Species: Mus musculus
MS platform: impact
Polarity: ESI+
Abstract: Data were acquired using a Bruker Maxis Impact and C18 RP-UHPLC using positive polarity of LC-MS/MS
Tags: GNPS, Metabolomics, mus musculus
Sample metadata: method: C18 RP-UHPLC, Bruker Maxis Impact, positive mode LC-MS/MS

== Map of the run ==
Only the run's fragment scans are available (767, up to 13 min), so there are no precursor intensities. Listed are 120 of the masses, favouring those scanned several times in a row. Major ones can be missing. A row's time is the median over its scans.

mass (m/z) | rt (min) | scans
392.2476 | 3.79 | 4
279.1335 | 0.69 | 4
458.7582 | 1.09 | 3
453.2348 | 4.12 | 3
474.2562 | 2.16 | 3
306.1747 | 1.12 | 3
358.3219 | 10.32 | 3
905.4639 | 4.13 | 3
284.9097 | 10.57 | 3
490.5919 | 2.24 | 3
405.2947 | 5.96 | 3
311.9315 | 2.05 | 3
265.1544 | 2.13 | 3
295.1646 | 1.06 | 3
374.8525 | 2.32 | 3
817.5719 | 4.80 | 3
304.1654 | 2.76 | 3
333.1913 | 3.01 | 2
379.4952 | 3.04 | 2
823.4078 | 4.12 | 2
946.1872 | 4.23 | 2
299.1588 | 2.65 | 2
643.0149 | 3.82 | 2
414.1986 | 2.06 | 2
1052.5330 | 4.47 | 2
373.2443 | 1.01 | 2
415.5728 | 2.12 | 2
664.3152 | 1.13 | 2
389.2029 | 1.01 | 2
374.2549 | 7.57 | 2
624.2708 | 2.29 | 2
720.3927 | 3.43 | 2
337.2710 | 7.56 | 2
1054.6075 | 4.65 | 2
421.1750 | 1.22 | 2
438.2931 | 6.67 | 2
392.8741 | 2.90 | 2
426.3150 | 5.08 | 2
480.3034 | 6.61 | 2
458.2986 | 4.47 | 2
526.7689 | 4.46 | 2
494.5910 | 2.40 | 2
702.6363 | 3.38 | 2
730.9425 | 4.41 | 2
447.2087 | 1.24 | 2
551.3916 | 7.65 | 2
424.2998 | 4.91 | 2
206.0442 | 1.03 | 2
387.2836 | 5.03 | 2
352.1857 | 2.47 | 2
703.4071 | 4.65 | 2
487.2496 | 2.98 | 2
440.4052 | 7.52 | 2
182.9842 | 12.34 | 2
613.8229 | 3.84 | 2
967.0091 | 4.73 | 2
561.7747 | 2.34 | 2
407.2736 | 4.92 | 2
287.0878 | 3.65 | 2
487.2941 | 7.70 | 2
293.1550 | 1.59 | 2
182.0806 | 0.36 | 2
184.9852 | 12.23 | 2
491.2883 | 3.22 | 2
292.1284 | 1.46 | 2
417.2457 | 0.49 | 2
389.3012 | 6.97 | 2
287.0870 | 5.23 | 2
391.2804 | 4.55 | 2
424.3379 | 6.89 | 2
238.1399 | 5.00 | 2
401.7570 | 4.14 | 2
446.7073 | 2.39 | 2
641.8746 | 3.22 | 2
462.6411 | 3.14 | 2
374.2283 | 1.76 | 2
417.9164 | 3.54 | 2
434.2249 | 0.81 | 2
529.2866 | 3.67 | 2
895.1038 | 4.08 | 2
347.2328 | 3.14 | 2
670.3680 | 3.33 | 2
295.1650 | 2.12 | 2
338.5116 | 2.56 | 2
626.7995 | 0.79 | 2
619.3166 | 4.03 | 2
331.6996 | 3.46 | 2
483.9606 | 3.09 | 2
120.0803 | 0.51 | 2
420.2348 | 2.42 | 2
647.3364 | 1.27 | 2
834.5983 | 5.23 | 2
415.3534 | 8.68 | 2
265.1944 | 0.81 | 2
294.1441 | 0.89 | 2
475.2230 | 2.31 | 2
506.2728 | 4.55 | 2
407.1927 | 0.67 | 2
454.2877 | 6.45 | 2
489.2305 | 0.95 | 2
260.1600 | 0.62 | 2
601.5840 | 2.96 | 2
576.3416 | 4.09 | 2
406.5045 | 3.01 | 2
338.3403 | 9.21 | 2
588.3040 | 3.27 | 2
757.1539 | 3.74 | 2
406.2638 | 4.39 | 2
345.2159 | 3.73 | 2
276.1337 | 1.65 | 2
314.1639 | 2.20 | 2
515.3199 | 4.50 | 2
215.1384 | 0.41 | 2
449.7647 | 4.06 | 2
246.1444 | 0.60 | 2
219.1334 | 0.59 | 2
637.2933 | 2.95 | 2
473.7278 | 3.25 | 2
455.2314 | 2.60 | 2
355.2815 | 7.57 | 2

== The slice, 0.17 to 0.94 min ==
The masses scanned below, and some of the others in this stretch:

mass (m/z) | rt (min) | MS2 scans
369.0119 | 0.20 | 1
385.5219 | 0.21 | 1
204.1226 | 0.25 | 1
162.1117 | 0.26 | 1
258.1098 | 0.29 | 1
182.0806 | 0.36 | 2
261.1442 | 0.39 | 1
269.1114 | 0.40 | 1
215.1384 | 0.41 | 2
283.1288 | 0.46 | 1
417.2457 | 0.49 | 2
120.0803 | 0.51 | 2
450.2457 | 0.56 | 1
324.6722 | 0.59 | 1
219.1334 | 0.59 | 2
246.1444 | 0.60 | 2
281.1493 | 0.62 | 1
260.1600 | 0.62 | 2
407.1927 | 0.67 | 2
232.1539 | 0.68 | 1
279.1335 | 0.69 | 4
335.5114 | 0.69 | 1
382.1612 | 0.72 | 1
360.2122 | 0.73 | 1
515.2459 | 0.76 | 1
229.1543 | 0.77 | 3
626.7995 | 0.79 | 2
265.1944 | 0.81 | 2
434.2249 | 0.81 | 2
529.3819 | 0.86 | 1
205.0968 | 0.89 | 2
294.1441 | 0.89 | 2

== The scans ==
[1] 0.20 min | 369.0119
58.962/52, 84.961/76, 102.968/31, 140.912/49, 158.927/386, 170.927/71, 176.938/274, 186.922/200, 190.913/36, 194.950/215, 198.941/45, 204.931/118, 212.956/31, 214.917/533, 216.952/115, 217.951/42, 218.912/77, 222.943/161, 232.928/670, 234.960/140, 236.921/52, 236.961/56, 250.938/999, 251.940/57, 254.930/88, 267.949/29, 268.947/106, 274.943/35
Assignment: Likely inorganic or metal-containing ion.

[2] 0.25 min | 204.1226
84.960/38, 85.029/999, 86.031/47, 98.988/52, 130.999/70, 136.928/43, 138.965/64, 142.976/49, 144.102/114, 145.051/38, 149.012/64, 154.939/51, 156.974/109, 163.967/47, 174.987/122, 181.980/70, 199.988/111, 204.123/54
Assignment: [M]+ of C9H18NO4, probably Acetylcarnitine, CC(=O)OC(CC(=O)O)C[N+](C)(C)C. This scan alone may not settle the call.
Assigned peaks: 85.029 C4H5O2+ acylcarnitine marker; 144.102 C7H14NO2+ loss of C2H4O2; 204.123 C9H18NO4+ (precursor)
Possible structures for C9H18NO4 [M]+ (probability): Acetylcarnitine, CC(=O)OC(CC(=O)O)C[N+](C)(C)C, p=0.80; not listed, p=0.20

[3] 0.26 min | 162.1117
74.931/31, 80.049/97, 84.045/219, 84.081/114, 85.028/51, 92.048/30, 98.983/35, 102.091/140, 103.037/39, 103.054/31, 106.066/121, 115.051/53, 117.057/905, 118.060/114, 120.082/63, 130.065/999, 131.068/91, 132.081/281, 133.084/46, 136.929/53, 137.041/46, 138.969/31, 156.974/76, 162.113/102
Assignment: The ion is C7H16NO3+. Some main peaks are unassigned, so the spectrum may be mixed.

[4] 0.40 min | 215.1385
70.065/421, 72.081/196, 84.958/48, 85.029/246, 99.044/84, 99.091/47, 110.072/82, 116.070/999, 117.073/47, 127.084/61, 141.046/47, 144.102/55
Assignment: [M+H]+ of C10H18N2O3; probably Valylproline, CC(C)C(N)C(=O)N1CCCC1C(=O)O or a near isomer.
Assigned peaks: 70.065 C4H8N+; 72.081 C4H10N+; 85.029 C4H5O2+; 99.044 C5H7O2+; 99.091 C5H11N2+; 116.070 C5H10NO2+ loss of C5H9NO; 144.102 C7H14NO2+ loss of C3H5NO

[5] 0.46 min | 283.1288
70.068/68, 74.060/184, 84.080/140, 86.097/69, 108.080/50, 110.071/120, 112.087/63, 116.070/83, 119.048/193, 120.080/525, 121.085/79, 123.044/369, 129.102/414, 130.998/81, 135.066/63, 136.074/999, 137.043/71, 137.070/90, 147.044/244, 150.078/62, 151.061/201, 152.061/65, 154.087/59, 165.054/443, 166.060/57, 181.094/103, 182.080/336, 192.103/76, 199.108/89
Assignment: Likely formula C13H18N2O5 ([M+H]+, ion C13H19N2O5+).
Assigned peaks: 74.060 C3H8NO+; 84.080 C5H10N+; 86.097 C5H12N+; 108.080 C7H10N+; 116.070 C5H10NO2+; 119.048 C8H7O+; 123.044 C7H7O2+; 130.998 C4H3O5+; 136.074 C8H10NO+; 137.043 C4H9O5+; 137.070 C7H9N2O+; 147.044 C9H7O2+; 154.087 C8H12NO2+; 165.054 C9H9O3+; 182.080 C9H12NO3+; 192.103 C11H14NO2+ loss of C2H5NO3; 199.108 C9H15N2O3+ loss of C4H4O2
Possible structures for C13H18N2O5 [M+H]+ (probability): Thr-Tyr, CC(O)C(N)C(=O)NC(Cc1ccc(O)cc1)C(=O)O, p=0.47; CC(OC(=O)C(N)Cc1ccc(O)cc1)C(N)C(=O)O, p=0.03; not listed, p=0.50

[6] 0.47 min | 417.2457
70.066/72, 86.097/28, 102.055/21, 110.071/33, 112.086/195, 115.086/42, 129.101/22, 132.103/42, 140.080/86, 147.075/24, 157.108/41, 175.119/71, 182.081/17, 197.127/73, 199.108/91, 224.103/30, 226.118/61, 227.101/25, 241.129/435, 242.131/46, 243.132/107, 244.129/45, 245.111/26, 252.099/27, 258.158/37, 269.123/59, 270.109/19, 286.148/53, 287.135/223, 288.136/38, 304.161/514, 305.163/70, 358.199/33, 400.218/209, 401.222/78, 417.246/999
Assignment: Tentatively Arg-Glu-Ile, CCC(C)C(NC(=O)C(CCC(=O)O)NC(=O)C(N)CCCN=C(N)N)C(=O)O or a related isomer (C17H32N6O6, [M+H]+). Class: Polypeptides.
Assigned peaks: 70.066 C4H8N+; 86.097 C5H12N+; 102.055 C4H8NO2+; 110.071 C5H8N3+; 112.086 C5H10N3+; 115.086 C5H11N2O+; 132.103 C6H14NO2+; 140.080 C6H10N3O+; 147.075 C5H11N2O3+; 157.108 C6H13N4O+; 175.119 C6H15N4O2+; 197.127 C10H17N2O2+; 199.108 C9H15N2O3+; 224.103 C10H14N3O3+; 226.118 C10H16N3O3+; 241.129 C10H17N4O3+; 245.111 C10H17N2O5+; 258.158 C15H20N3O+; 269.123 C11H17N4O4+; 286.148 C11H20N5O4+; 287.135 C11H19N4O5+; 304.161 C11H22N5O5+; 400.218 C17H30N5O6+ loss of NH3; 417.246 C17H33N6O6+ (precursor)
Possible structures for C17H32N6O6 [M+H]+ (probability): Arg-Glu-Ile, CCC(C)C(NC(=O)C(CCC(=O)O)NC(=O)C(N)CCCN=C(N)N)C(=O)O, p=0.16; Arg-Glu-Leu, CC(C)CC(NC(=O)C(CCC(=O)O)NC(=O)C(N)CCCN=C(N)N)C(=O)O, p=0.10; not listed, p=0.74

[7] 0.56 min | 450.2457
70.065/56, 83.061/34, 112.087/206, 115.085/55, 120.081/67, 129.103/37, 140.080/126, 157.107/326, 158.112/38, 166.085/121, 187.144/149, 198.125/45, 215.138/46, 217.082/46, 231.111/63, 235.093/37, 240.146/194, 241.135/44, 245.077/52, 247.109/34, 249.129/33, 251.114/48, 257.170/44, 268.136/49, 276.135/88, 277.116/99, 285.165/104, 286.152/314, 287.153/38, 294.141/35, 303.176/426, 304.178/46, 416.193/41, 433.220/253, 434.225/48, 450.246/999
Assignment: [M+H]+ of C20H31N7O5; probably Arg-Gln-Phe, NC(=O)CCC(NC(=O)C(N)CCCN=C(N)N)C(=O)NC(Cc1ccccc1)C(=O)O or a near isomer.
Assigned peaks: 70.065 C4H8N+; 83.061 C4H7N2+; 112.087 C5H10N3+; 157.107 C6H13N4O+; 166.085 C9H12NO2+; 187.144 C9H19N2O2+; 198.125 C14H16N+; 215.138 C10H19N2O3+; 231.111 C13H15N2O2+; 235.093 C9H11N6O2+; 245.077 C10H9N6O2+; 249.129 C7H17N6O4+; 251.114 C11H15N4O3+; 257.170 C10H21N6O2+; 277.116 C14H17N2O4+; 285.165 C11H21N6O3+; 286.152 C16H20N3O2+; 294.141 C14H20N3O4+; 303.176 C11H23N6O4+; 433.220 C20H29N6O5+ loss of NH3; 450.246 C20H32N7O5+ (precursor)

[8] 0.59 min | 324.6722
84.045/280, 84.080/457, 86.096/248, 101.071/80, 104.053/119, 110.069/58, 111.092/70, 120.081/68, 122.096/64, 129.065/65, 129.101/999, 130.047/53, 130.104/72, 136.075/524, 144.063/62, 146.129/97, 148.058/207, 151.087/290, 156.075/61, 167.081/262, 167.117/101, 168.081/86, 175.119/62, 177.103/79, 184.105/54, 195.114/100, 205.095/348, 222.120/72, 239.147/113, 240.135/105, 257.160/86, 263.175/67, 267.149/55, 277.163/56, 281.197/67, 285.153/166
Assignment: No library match. No confident formula. Small ions: 122.096 C8H12N+, 111.092 C6H11N2+, 101.071 C4H9N2O+, 86.096 C5H12N+, 84.080 C5H10N+, 84.045 C4H6NO+. Often a marker: 86.096 (leucine or isoleucine immonium), 84.080 (lysine or pipecolate immonium), 84.045 (glutamate or glutamine fragment); isomers are possible.

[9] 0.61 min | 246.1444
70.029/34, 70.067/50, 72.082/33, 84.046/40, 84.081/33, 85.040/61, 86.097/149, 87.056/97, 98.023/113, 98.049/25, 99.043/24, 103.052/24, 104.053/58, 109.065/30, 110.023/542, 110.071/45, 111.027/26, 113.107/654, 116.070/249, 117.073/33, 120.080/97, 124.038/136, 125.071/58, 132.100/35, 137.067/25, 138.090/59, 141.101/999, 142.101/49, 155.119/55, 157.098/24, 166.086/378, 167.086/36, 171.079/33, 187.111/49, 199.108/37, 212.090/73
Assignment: Tentatively Asn-Leu, CC(C)CC(NC(=O)C(N)CC(N)=O)C(=O)O or a related isomer (C10H19N3O4, [M+H]+). Class: Carboxylic acids and derivatives.
Assigned peaks: 85.040 C3H5N2O+; 86.097 C5H12N+; 87.056 C3H7N2O+; 98.023 C4H4NO2+; 110.023 C5H4NO2+; 110.071 C5H8N3+; 113.107 C6H13N2+; 116.070 C5H10NO2+; 124.038 C6H6NO2+; 125.071 C6H9N2O+; 138.090 C8H12NO+; 141.101 C7H13N2O+; 155.119 C8H15N2O+ loss of C2H5NO3; 166.086 C9H12NO2+

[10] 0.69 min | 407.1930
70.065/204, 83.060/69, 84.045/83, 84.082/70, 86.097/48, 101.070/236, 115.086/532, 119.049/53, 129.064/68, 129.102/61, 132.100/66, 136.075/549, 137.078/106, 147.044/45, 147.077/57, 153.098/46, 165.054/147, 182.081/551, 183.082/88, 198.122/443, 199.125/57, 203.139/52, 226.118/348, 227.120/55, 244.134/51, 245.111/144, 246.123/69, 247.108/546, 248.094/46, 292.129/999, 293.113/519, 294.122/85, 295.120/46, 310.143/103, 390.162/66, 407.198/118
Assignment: [M+H]+ of C19H26N4O6; probably Pro-Gln-Tyr, NC(=O)CCC(NC(=O)C1CCCN1)C(=O)NC(Cc1ccc(O)cc1)C(=O)O or a near isomer.
Assigned peaks: 70.065 C4H8N+; 83.060 C4H7N2+; 84.045 C4H6NO+; 84.082 C5H10N+; 86.097 C5H12N+; 101.070 C4H9N2O+; 115.086 C5H11N2O+; 119.049 C8H7O+; 129.064 C5H9N2O2+; 136.075 C8H10NO+; 147.044 C9H7O2+; 165.054 C9H9O3+; 182.081 C9H12NO3+; 198.122 C9H16N3O2+; 203.139 C9H19N2O3+; 226.118 C10H16N3O3+; 244.134 C15H18NO2+; 245.111 C10H17N2O5+; 246.123 C13H16N3O2+; 247.108 C13H15N2O3+; 292.129 C14H18N3O4+; 293.113 C14H17N2O5+; 294.122 C17H16N3O2+; 390.162 C19H24N3O6+ loss of NH3

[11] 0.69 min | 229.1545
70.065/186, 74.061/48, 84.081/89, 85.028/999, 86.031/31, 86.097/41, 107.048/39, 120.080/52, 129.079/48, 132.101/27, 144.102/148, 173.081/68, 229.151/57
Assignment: Likely formula C11H20N2O3 ([M+H]+, ion C11H21N2O3+). This scan alone may not settle the call.
Assigned peaks: 70.065 C4H8N+; 74.061 C3H8NO+; 84.081 C5H10N+; 85.028 C4H5O2+; 86.097 C5H12N+; 144.102 C7H14NO2+ loss of C4H7NO; 229.151 C11H21N2O3+ (precursor)

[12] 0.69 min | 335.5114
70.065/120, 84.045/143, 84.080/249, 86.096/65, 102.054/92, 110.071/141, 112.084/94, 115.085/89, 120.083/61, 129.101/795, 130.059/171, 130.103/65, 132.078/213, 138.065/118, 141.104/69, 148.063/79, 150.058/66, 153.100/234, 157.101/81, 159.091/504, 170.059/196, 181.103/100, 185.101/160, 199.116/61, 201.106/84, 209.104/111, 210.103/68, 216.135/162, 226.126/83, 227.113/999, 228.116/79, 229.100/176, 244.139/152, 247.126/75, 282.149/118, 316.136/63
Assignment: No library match. No confident formula. Small ions: 115.085 C5H11N2O+, 102.054 C4H8NO2+, 86.096 C5H12N+, 84.080 C5H10N+, 84.045 C4H6NO+, 70.065 C4H8N+. Often a marker: 84.080 (lysine or pipecolate immonium); isomers are possible.

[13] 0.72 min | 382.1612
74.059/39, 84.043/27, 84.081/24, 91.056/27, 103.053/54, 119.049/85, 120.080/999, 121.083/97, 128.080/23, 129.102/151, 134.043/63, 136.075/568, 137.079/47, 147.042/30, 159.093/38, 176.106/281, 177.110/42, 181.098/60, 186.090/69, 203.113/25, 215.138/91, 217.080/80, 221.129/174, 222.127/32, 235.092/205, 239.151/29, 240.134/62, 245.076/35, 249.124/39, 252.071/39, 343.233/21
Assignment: Ion formula probably C17H24N3O7+. This scan alone may not settle the call.
Assigned peaks: 103.053 C8H7+; 119.049 C8H7O+; 134.043 C4H8NO4+; 136.075 C8H10NO+; 176.106 C11H14NO+; 181.098 C9H13N2O2+; 186.090 C12H12NO+; 215.138 C10H19N2O3+; 217.080 C8H13N2O5+; 221.129 C12H17N2O2+; 235.092 C8H15N2O6+; 240.134 C11H18N3O3+
Possible structures for C17H23N3O7 [M+H]+ (probability): Phe-Thr-Asp, CC(O)C(NC(=O)C(N)Cc1ccccc1)C(=O)NC(CC(=O)O)C(=O)O, p=0.39; not listed, p=0.61

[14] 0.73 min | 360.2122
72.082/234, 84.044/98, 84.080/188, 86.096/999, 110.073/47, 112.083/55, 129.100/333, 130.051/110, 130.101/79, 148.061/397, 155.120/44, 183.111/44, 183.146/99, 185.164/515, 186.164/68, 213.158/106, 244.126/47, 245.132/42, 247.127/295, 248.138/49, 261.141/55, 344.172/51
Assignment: Likely formula C16H29N3O6 ([M+H]+, ion C16H30N3O6+).
Assigned peaks: 72.082 C4H10N+; 84.044 C4H6NO+; 84.080 C5H10N+; 86.096 C5H12N+; 148.061 C5H10NO4+; 183.111 C9H15N2O2+; 185.164 C10H21N2O+; 213.158 C11H21N2O2+; 244.126 C10H18N3O4+; 247.127 C10H19N2O5+; 248.138 C13H18N3O2+; 261.141 C11H21N2O5+ loss of C5H9NO
Possible structures for C16H29N3O6 [M+H]+ (probability): Leu-Val-Glu, CC(C)CC(N)C(=O)NC(C(=O)NC(CCC(=O)O)C(=O)O)C(C)C, p=0.18; Ile-Val-Glu, CCC(C)C(N)C(=O)NC(C(=O)NC(CCC(=O)O)C(=O)O)C(C)C, p=0.09; Val-Leu-Glu, CC(C)CC(NC(=O)C(N)C(C)C)C(=O)NC(CCC(=O)O)C(=O)O, p=0.04; not listed, p=0.69

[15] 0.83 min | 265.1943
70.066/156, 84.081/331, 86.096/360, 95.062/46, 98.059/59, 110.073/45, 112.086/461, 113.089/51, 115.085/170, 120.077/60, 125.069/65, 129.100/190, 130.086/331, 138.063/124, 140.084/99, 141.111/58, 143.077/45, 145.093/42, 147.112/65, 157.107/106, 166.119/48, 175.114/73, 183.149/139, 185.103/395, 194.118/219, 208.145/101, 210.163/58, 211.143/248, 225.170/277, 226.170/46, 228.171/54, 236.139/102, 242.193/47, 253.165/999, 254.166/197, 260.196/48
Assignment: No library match. No confident formula. Small ions: 86.096 C5H12N+, 70.066 C4H8N+. Often a marker: 86.096 (leucine or isoleucine immonium), 70.066 (proline immonium); isomers are possible.

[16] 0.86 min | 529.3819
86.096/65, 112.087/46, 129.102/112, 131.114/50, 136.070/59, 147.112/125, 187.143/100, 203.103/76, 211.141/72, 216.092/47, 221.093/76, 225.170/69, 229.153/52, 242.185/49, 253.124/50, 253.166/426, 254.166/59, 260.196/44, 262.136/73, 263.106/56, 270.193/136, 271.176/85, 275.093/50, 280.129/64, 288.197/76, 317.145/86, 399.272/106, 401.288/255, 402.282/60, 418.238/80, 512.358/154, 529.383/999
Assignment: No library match. Formula candidates: C28H53N2O7+ 0.69. If C28H53N2O7+: assigned product ions: 512.358 C28H50NO7+, 402.282 C21H40NO6+, 401.288 C22H41O6+, 399.272 C22H39O6+, 263.106 C18H15O2+, 229.153 C11H21N2O3+, 221.093 C16H13O+, 203.103 C8H15N2O4+, 187.143 C9H19N2O2+, 147.112 C6H15N2O2+, 86.096 C5H12N+. Losses from the precursor: NH3 to 512.358.

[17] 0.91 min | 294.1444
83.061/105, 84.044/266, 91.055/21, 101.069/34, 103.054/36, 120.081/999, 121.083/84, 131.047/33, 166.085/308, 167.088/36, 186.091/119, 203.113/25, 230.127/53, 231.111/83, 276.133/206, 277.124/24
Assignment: [M+H]+ of C14H19N3O4; probably Gln-Phe, NC(=O)CCC(N)C(=O)NC(Cc1ccccc1)C(=O)O or a near isomer.
Assigned peaks: 83.061 C4H7N2+; 84.044 C4H6NO+; 166.085 C9H12NO2+; 186.091 C12H12NO+; 230.127 C13H16N3O+ loss of CH2O2 + H2O; 231.111 C13H15N2O2+ loss of CH5NO2; 276.133 C14H18N3O3+ loss of H2O

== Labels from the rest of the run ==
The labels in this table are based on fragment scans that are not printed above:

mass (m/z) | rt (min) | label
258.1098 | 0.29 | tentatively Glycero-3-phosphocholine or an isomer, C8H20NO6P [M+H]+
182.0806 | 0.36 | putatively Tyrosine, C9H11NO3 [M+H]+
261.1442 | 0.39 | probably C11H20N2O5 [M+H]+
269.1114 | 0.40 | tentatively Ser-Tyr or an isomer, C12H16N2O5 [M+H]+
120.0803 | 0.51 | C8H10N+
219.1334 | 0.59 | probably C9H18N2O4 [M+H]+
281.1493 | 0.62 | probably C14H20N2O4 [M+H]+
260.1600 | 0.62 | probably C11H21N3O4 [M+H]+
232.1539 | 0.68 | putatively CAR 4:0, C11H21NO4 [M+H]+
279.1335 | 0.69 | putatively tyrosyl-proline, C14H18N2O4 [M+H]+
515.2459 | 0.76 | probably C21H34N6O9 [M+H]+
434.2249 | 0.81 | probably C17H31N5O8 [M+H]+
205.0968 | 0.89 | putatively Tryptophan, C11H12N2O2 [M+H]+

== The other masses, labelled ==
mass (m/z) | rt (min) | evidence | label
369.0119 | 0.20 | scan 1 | probably an inorganic or metal-containing ion
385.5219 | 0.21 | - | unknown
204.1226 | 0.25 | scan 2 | likely Acetylcarnitine, C9H18NO4 [M]+
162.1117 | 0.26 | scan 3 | probably C7H16NO3+ (the spectrum may be mixed)
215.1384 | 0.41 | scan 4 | likely Valylproline or an isomer, C10H18N2O3 [M+H]+
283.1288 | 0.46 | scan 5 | probably C13H18N2O5 [M+H]+
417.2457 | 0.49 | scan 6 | tentatively Arg-Glu-Ile or an isomer, C17H32N6O6 [M+H]+
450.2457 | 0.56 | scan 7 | likely Arg-Gln-Phe or an isomer, C20H31N7O5 [M+H]+
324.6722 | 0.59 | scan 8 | unknown
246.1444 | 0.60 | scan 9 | tentatively Asn-Leu or an isomer, C10H19N3O4 [M+H]+
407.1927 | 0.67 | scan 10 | likely Pro-Gln-Tyr or an isomer, C19H26N4O6 [M+H]+
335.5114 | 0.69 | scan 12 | unknown
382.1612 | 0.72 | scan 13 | tentatively C17H24N3O7+
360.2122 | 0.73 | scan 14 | probably C16H29N3O6 [M+H]+
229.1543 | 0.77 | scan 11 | probably C11H20N2O3 [M+H]+
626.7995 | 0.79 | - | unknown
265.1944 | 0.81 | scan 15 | unknown
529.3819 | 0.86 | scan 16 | unknown
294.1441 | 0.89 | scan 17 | likely Gln-Phe or an isomer, C14H19N3O4 [M+H]+